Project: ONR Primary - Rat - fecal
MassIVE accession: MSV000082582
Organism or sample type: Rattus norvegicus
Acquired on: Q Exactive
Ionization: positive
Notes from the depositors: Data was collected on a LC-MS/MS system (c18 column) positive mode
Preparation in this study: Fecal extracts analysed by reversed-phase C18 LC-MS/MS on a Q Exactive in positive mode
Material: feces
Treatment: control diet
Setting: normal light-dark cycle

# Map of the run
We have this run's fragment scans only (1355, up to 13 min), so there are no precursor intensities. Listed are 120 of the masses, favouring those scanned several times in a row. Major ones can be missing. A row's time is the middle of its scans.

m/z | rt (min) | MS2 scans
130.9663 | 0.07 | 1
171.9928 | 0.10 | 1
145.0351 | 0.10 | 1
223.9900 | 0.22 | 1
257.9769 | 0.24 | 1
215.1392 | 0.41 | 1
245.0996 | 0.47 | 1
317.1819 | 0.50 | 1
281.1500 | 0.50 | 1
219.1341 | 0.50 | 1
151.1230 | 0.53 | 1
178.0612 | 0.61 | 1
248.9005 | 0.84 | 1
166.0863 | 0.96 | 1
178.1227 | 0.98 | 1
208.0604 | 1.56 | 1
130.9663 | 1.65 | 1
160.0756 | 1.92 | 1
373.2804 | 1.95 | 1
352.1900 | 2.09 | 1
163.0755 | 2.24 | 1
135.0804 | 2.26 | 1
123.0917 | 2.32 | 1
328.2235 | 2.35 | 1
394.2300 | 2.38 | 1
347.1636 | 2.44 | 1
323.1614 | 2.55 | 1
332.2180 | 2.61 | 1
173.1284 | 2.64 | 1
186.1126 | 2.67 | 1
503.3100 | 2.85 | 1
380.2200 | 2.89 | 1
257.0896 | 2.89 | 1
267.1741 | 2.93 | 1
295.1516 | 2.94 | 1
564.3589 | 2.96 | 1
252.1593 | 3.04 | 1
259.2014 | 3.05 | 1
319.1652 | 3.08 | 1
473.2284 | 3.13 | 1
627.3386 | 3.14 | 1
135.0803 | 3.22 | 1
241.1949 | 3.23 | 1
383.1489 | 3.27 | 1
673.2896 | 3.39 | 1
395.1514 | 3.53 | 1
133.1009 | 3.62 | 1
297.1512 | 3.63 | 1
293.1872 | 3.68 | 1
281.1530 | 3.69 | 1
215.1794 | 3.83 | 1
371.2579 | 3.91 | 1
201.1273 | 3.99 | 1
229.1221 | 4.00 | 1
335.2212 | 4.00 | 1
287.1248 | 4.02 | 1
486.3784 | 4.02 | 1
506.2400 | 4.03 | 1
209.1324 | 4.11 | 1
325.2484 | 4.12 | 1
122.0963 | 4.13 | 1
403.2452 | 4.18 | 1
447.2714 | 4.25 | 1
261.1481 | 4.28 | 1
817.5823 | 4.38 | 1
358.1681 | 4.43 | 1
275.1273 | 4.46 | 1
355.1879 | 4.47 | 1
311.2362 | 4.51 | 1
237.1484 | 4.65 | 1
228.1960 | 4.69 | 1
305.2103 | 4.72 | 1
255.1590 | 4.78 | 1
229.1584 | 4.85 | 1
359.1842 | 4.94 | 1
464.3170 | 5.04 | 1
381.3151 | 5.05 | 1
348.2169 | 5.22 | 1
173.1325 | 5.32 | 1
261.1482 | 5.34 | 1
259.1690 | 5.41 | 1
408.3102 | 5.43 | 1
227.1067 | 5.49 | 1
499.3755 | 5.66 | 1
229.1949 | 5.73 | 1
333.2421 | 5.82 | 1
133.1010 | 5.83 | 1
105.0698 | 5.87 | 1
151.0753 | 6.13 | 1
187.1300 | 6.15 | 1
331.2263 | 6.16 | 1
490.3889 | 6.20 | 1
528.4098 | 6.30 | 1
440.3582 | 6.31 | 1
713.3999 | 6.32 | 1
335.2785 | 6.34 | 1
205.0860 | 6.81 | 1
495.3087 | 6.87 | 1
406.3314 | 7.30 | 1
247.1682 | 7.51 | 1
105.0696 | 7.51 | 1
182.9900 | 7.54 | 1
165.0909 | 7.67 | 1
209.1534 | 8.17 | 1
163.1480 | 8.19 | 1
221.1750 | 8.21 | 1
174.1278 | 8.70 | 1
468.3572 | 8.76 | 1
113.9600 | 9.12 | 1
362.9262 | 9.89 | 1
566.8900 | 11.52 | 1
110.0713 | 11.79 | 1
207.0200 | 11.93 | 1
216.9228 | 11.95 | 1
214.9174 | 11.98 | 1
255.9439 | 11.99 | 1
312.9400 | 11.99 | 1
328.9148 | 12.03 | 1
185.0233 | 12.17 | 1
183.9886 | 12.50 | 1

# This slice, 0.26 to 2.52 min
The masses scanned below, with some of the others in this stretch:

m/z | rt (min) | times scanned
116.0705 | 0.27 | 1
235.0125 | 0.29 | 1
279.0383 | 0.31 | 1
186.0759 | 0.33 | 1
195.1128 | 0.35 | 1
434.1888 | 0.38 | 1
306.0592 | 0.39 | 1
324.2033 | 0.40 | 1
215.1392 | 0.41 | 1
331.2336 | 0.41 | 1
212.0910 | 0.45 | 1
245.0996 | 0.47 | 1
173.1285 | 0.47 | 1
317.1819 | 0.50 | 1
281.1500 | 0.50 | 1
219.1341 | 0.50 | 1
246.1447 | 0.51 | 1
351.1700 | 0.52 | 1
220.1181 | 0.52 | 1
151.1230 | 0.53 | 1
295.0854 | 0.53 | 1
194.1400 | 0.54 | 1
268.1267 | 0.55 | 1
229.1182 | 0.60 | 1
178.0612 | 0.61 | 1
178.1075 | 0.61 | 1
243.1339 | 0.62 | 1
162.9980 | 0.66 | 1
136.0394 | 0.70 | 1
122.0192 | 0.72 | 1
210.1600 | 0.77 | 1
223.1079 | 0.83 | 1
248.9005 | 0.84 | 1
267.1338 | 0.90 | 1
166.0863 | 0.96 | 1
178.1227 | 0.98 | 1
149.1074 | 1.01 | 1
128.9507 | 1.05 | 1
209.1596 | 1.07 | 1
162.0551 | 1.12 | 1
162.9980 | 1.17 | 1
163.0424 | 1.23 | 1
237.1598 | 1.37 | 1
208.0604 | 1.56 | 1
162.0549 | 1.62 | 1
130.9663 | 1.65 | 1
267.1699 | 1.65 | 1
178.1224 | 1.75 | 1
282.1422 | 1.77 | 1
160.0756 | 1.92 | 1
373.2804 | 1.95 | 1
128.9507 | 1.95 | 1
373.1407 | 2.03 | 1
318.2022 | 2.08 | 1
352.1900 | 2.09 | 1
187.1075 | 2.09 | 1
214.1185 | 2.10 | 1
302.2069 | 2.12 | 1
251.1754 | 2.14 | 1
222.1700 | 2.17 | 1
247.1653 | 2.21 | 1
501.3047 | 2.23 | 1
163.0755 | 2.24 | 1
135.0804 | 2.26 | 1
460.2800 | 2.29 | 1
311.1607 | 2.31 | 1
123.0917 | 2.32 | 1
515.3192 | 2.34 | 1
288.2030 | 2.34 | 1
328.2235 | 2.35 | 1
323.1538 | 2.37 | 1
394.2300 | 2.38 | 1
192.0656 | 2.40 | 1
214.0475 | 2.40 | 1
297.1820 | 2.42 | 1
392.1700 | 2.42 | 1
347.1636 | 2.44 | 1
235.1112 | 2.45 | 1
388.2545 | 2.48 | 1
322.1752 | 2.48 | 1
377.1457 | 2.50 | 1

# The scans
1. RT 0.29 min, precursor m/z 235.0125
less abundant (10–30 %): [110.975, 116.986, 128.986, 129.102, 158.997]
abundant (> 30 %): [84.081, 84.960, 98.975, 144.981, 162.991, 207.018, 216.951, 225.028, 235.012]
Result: Likely calcium adduct ion: CaC6H11O7+.

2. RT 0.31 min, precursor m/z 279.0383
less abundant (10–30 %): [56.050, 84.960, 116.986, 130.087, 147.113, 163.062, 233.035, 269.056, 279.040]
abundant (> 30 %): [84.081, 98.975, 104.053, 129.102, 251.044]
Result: Likely calcium adduct ion: CaC8H15O8+.

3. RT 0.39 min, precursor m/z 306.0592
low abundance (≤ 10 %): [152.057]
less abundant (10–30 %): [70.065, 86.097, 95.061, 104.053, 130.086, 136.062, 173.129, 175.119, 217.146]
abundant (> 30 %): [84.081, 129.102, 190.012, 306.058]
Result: By mass alone: 136.062 C5H6N5+, 129.102 C6H13N2O+, 95.061 C5H7N2+, 86.097 C5H12N+, 84.081 C5H10N+, 70.065 C4H8N+.

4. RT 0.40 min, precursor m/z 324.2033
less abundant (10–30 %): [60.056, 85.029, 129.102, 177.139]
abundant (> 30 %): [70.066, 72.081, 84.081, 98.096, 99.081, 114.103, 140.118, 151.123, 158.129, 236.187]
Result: Ranked ion formulas (unconfirmed): C15H26N5O3+ 0.25. By mass alone: 158.129 C7H16N3O+, 151.123 C9H15N2+, 140.118 C7H14N3+, 129.102 C6H13N2O+, 114.103 C5H12N3+, 99.081 C6H11O+, 98.096 C6H12N+, 85.029 C4H5O2+, 84.081 C5H10N+, 72.081 C4H10N+, 70.066 C4H8N+.

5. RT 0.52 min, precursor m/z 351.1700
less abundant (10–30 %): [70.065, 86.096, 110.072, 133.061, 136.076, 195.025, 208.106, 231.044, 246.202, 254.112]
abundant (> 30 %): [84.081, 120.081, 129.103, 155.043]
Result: By mass alone: 136.076 C8H10NO+, 129.103 C6H13N2O+, 120.081 C8H10N+, 110.072 C5H8N3+, 86.096 C5H12N+, 84.081 C5H10N+, 70.065 C4H8N+.

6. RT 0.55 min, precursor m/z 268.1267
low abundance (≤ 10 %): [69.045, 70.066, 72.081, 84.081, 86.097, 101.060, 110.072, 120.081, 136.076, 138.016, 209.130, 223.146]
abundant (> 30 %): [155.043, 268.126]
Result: Best ion formula, uncertain: C10H19N3NaO4+. Likely class: Carboxylic acids and derivatives.
Ranked candidates for C10H19N3O4 [M+Na]+: Ile-Asn, CCC(C)C(N)C(=O)NC(CC(N)=O)C(=O)O (8%); leucylasparagine, CC(C)CC(N)C(=O)NC(CC(N)=O)C(=O)O (4%); something else (88%)
Peaks: 69.045 C3H5N2+; 70.066 C4H8N+; 72.081 C4H10N+; 84.081 C5H10N+; 86.097 C5H12N+; 101.060 C5H9O2+; 110.072 C5H8N3+; 120.081 C8H10N+; 136.076 C8H10NO+; 138.016 C4H5NNaO3+; 155.043 C4H8N2NaO3+; 268.126 precursor

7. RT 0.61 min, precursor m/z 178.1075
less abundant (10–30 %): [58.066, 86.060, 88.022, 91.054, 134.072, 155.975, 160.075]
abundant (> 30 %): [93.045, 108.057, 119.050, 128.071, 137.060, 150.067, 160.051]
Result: Best ion formula, uncertain: C7H16NO4+. Another ion of the same compound would help confirm this.

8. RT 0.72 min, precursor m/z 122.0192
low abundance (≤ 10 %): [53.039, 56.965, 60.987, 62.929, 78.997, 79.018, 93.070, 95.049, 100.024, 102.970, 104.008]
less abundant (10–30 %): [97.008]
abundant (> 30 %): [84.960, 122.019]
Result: Unknown.

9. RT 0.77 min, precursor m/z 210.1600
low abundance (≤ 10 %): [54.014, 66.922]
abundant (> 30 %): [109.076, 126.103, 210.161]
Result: C11H20N3O+; most likely C11H19N3O as [M+H]+. No structure assigned.
Ranked candidates for C11H19N3O [M+H]+: N-[3-(1H-imidazol-2-yl)propyl]pentanamide, CCCCC(=O)NCCCc1ncc[nH]1 (8%); N-[3-(1H-imidazol-2-yl)propyl]-3-methylbutanamide, CC(C)CC(=O)NCCCc1ncc[nH]1 (4%); something else (88%)
Peaks: 109.076 C6H9N2+; 126.103 C6H12N3+ (loss of C5H8O); 210.161 precursor

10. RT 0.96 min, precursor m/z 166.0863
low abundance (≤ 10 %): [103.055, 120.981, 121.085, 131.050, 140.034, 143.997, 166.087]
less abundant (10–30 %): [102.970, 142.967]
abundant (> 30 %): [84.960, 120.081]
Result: Tentatively Phenylalanine, NC(Cc1ccccc1)C(=O)O or a related isomer (C9H11NO2, [M+H]+). Some main peaks are unassigned, so the spectrum may be mixed.

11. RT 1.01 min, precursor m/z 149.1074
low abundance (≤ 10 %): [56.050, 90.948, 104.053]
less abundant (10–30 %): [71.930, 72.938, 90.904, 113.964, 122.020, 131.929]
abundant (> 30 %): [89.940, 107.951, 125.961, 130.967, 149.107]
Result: Best ion formula, uncertain: C9H13N2+. May be an in-source fragment. Some main peaks are unassigned, so the spectrum may be mixed.

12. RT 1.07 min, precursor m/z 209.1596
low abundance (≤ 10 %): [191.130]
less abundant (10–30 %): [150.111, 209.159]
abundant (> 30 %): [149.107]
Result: C10H18N5+; most likely C10H17N5 as [M+H]+. No structure assigned. The selected precursor is its M+1 isotope peak.

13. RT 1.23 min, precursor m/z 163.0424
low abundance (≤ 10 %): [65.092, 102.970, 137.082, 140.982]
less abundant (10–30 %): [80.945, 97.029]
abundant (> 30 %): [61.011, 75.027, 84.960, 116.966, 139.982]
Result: Best ion formula, uncertain: C6H11O3S+. Some main peaks are unassigned, so the spectrum may be mixed.

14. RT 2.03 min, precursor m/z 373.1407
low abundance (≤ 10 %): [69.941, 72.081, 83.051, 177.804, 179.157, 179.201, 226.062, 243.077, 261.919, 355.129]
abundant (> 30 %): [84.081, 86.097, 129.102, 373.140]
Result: Ranked ion formulas (unconfirmed): C14H26N2NaO6S+ 0.14. By mass alone: 86.097 C5H12N+, 84.081 C5H10N+, 72.081 C4H10N+.

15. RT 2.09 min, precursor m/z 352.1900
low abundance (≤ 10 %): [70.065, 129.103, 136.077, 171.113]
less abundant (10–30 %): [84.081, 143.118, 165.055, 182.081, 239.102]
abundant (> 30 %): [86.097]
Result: Ranked ion formulas (unconfirmed): C14H30N3O5S+ 0.17. By mass alone: 171.113 C8H15N2O2+, 143.118 C7H15N2O+, 129.103 C6H13N2O+, 86.097 C5H12N+, 84.081 C5H10N+, 70.065 C4H8N+.

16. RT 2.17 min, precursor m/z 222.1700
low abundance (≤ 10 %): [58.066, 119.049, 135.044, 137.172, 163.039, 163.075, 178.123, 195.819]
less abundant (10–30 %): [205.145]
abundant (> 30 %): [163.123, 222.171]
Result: C11H20N5+; most likely C11H19N5 as [M+H]+. No structure assigned.
Peaks: 58.066 C3H8N+; 163.123 C10H15N2+ (loss of CH5N3); 205.145 C11H17N4+ (loss of NH3); 222.171 precursor

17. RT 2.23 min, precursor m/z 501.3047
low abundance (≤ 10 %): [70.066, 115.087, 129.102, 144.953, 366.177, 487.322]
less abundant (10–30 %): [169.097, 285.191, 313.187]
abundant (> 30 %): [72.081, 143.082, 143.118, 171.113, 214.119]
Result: Best ion formula, uncertain: C22H41N6O7+. This scan alone may not settle the call.
Peaks: 70.066 C4H8N+; 72.081 C4H10N+; 115.087 C5H11N2O+; 129.102 C6H13N2O+; 143.082 C6H11N2O2+; 143.118 C7H15N2O+; 169.097 C8H13N2O2+; 171.113 C8H15N2O2+; 214.119 C9H16N3O3+; 285.191 C13H25N4O3+; 313.187 C14H25N4O4+

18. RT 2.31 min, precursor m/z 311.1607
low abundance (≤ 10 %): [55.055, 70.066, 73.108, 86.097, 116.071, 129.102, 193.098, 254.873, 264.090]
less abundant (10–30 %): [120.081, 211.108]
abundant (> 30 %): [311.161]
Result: C15H23N2O5+; most likely C15H22N2O5 as [M+H]+. No structure assigned. This scan alone may not settle the call.
Peaks: 55.055 C4H7+; 70.066 C4H8N+; 86.097 C5H12N+; 116.071 C5H10NO2+; 120.081 C8H10N+; 129.102 C6H13N2O+; 193.098 C10H13N2O2+; 211.108 C10H15N2O3+; 311.161 precursor

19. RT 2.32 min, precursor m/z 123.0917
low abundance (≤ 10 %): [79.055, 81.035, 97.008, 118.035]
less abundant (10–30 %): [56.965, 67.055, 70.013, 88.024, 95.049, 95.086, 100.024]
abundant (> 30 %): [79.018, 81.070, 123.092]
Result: Best ion formula, uncertain: C7H11N2+. This scan alone may not settle the call.

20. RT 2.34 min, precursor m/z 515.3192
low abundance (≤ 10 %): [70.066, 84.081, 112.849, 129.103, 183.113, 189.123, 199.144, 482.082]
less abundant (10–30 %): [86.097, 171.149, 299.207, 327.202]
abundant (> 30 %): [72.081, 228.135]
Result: C23H43N6O7+; most likely C23H42N6O7 as [M+H]+. No structure assigned. Likely class: Carboxylic acids and derivatives.
Ranked candidates for C23H42N6O7 [M+H]+: CC(NC(=O)C(NC(=O)C(C)NC(=O)CNC(=O)C(NC(=O)C(N)C(C)C)C(C)C)C(C)C)C(=O)O (in silico) (13%); something else (87%)
Peaks: 70.066 C4H8N+; 72.081 C4H10N+; 86.097 C5H12N+; 129.103 C6H13N2O+; 171.149 C9H19N2O+; 183.113 C9H15N2O2+; 199.144 C10H19N2O2+; 228.135 C10H18N3O3+; 299.207 C14H27N4O3+; 327.202 C15H27N4O4+

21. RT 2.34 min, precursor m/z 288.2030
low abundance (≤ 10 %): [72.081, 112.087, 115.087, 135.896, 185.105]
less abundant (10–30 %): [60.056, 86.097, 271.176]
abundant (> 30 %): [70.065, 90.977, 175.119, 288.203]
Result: C12H26N5O3+; most likely C12H25N5O3 as [M+H]+. No structure assigned. Likely class: Carboxylic acids and derivatives.
Ranked candidates for C12H25N5O3 [M+H]+: Arginylleucine, CC(C)CC(NC(=O)C(N)CCCNC(=N)N)C(=O)O (23%); CCC(C)C(NC(=O)C(N)CCCN=C(N)N)C(=O)O (3%); something else (74%)
Peaks: 70.065 C4H8N+; 72.081 C4H10N+; 86.097 C5H12N+; 112.087 C5H10N3+; 115.087 C5H11N2O+; 175.119 C6H15N4O2+; 271.176 C12H23N4O3+ (loss of NH3); 288.203 precursor

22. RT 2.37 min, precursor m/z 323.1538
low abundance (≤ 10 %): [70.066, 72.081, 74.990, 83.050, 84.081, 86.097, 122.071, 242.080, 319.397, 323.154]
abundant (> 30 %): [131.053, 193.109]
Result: Ranked ion formulas (unconfirmed): C15H23N4O2S+ 0.51. Top candidate: [M+H]+ of C15H22N4O2S. If C15H23N4O2S+: fragments: 193.109 C9H13N4O+, 131.053 C6H11OS+, 122.071 C6H8N3+, 86.097 C5H12N+, 83.050 C5H7O+, 74.990 C2H3OS+, 70.066 C4H8N+.

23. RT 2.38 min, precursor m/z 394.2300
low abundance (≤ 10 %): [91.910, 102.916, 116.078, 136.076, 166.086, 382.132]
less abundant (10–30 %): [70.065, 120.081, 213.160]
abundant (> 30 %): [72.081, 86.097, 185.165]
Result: By mass alone: 136.076 C8H10NO+, 120.081 C8H10N+, 86.097 C5H12N+, 72.081 C4H10N+, 70.065 C4H8N+.

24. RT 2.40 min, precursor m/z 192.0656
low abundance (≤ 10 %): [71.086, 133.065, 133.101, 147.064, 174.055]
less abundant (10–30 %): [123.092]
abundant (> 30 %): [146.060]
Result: [M+H]+ of C10H9NO3; best candidate, uncertain: 5-hydroxyindole-3-acetic acid, O=C(O)Cc1c[nH]c2ccc(O)cc12. Likely class: Indoles and derivatives.
Ranked candidates for C10H9NO3 [M+H]+: 5-hydroxyindole-3-acetic acid, O=C(O)Cc1c[nH]c2ccc(O)cc12 (55%); (2-oxo-2,3-dihydro-1H-indol-3-yl)acetic acid, O=C(O)CC1C(O)=Nc2ccccc21 (7%); something else (38%)
Peaks: 146.060 C9H8NO+ (loss of CH2O2); 174.055 C10H8NO2+ (loss of H2O)

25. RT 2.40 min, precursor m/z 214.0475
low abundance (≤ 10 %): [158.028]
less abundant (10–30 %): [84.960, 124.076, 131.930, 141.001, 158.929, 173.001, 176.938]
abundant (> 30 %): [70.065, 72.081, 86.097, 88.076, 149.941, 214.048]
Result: Comes out with scan 24, and the two masses fit one molecule, C10H9NO3, as [M+H]+ there and [M+Na]+ here. So this ion is probably C10H9NNaO3+.

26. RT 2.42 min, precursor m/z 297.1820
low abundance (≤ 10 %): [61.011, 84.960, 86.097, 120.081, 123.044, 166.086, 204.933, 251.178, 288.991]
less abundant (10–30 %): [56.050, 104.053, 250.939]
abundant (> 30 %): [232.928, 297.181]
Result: Reads as inorganic or metal-containing ion. This scan alone may not settle the call.

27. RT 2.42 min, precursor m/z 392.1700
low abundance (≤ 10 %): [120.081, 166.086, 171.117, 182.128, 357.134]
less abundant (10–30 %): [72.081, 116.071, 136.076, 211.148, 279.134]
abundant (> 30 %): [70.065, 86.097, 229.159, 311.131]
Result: By mass alone: 171.117 C13H15+, 136.076 C8H10NO+, 120.081 C8H10N+, 116.071 C5H10NO2+, 86.097 C5H12N+, 72.081 C4H10N+, 70.065 C4H8N+.

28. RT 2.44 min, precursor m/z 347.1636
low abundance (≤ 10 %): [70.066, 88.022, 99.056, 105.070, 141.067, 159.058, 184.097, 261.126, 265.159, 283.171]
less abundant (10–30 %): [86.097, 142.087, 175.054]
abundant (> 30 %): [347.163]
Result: Ranked ion formulas (unconfirmed): C15H27N2O5S+ 0.23. By mass alone: 142.087 C7H12NO2+, 105.070 C8H9+, 99.056 C4H7N2O+, 86.097 C5H12N+, 70.066 C4H8N+.

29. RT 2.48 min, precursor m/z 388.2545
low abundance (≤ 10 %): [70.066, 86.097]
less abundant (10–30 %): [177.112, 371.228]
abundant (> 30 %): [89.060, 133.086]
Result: [M+NH4]+ of C16H34O9, probably Octaethylene glycol, OCCOCCOCCOCCOCCOCCOCCOCCO. Likely class: Organooxygen compounds.
Ranked candidates for C16H34O9 [M+NH4]+: Octaethylene glycol, OCCOCCOCCOCCOCCOCCOCCOCCO (90%); something else (10%)
Peaks: 89.060 C4H9O2+; 133.086 C6H13O3+; 177.112 C8H17O4+; 371.228 C16H35O9+ (loss of NH3)

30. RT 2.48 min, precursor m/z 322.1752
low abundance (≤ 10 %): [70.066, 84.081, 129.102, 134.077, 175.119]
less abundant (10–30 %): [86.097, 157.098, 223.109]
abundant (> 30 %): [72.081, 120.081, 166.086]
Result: Tentatively Val-Gly-Phe, CC(C)C(N)C(=O)NCC(=O)NC(Cc1ccccc1)C(=O)O or a related isomer (C16H23N3O4, [M+H]+). Likely class: Polypeptides.
Peaks: 70.066 C4H8N+; 72.081 C4H10N+; 86.097 C5H12N+; 120.081 C8H10N+; 129.102 C6H13N2O+; 157.098 C7H13N2O2+; 166.086 C9H12NO2+; 223.109 C11H15N2O3+ (loss of C5H9NO)

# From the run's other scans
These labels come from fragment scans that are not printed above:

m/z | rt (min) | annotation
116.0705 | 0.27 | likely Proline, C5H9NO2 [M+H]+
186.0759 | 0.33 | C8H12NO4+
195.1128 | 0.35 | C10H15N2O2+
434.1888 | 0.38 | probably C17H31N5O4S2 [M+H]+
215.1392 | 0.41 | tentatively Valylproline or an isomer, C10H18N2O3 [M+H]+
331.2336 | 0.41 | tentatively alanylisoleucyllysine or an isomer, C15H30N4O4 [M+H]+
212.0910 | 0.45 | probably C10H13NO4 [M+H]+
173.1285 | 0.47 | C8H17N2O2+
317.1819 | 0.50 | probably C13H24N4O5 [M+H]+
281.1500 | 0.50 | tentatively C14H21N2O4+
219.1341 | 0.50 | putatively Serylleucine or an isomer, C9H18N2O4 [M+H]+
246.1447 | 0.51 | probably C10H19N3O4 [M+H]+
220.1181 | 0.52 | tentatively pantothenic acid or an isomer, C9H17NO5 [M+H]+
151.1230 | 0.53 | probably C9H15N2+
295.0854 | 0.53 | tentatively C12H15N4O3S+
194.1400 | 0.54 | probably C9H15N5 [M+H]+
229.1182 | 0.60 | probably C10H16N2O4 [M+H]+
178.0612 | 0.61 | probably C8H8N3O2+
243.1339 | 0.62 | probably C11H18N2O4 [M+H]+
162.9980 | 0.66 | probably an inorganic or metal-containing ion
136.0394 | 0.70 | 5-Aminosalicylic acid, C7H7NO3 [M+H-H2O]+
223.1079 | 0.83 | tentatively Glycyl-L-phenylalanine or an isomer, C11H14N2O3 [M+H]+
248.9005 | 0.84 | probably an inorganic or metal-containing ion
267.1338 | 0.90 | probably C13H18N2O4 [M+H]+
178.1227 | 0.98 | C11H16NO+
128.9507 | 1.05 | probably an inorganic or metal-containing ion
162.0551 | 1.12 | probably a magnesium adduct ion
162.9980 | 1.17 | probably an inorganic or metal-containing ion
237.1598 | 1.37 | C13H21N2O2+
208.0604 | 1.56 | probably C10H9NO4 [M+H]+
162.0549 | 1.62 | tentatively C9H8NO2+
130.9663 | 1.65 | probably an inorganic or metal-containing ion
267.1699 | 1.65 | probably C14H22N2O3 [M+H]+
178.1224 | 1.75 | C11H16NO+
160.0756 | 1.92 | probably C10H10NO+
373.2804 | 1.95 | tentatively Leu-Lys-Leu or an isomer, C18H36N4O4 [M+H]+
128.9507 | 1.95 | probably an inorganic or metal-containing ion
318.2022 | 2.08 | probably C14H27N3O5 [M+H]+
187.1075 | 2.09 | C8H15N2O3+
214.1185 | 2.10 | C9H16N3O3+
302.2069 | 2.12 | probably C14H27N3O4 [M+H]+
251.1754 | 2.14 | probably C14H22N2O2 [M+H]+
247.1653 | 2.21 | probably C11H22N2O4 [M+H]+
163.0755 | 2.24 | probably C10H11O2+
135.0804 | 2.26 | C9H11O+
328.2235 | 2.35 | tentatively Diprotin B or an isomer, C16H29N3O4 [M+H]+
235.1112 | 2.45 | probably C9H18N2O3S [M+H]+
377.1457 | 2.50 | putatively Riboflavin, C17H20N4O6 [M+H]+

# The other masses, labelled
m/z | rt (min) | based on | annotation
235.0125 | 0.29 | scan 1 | probably a calcium adduct ion
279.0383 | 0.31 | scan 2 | probably a calcium adduct ion
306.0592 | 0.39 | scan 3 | unknown
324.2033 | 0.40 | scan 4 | unknown
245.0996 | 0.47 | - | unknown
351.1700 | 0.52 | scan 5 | unknown
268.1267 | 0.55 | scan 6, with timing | probably [M+Na]+ of the molecule that gives 246.1447 (C10H19N3O4)
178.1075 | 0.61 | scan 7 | tentatively C7H16NO4+
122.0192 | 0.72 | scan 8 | unknown
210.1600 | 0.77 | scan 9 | probably C11H19N3O [M+H]+
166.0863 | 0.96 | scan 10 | tentatively Phenylalanine or an isomer, C9H11NO2 [M+H]+ (the spectrum may be mixed)
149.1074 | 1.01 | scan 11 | tentatively C9H13N2+ (the spectrum may be mixed)
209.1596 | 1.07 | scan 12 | perhaps an isotope peak of C10H18N5+
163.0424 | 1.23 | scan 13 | tentatively C6H11O3S+ (the spectrum may be mixed)
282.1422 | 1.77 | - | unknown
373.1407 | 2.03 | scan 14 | unknown
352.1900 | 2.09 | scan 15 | unknown
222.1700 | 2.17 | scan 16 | probably C11H19N5 [M+H]+
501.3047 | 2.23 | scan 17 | tentatively C22H41N6O7+
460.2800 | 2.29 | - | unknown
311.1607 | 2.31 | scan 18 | probably C15H22N2O5 [M+H]+
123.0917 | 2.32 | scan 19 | tentatively C7H11N2+
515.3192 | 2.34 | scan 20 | probably C23H42N6O7 [M+H]+
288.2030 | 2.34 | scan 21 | probably C12H25N5O3 [M+H]+
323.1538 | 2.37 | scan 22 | unknown
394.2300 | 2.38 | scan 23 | unknown
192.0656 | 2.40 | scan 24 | tentatively 5-hydroxyindole-3-acetic acid, C10H9NO3 [M+H]+
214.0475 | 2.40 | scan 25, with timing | probably [M+Na]+ of the molecule that gives 192.0656 (tentatively 5-hydroxyindole-3-acetic acid)
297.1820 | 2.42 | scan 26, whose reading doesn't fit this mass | unknown
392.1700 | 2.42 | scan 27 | unknown
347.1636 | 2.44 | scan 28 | unknown
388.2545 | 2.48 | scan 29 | likely Octaethylene glycol, C16H34O9 [M+NH4]+, usually a lab contaminant
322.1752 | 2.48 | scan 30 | tentatively Val-Gly-Phe or an isomer, C16H23N3O4 [M+H]+

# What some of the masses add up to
- At 0.51 min, 2 masses probably come from one molecule, C10H19N3O4: 246.1447 [M+H]+ and 268.1267 [M+Na]+.
- At 2.40 min, 2 masses probably come from one molecule, tentatively 5-hydroxyindole-3-acetic acid (C10H9NO3): 192.0656 [M+H]+ and 214.0475 [M+Na]+.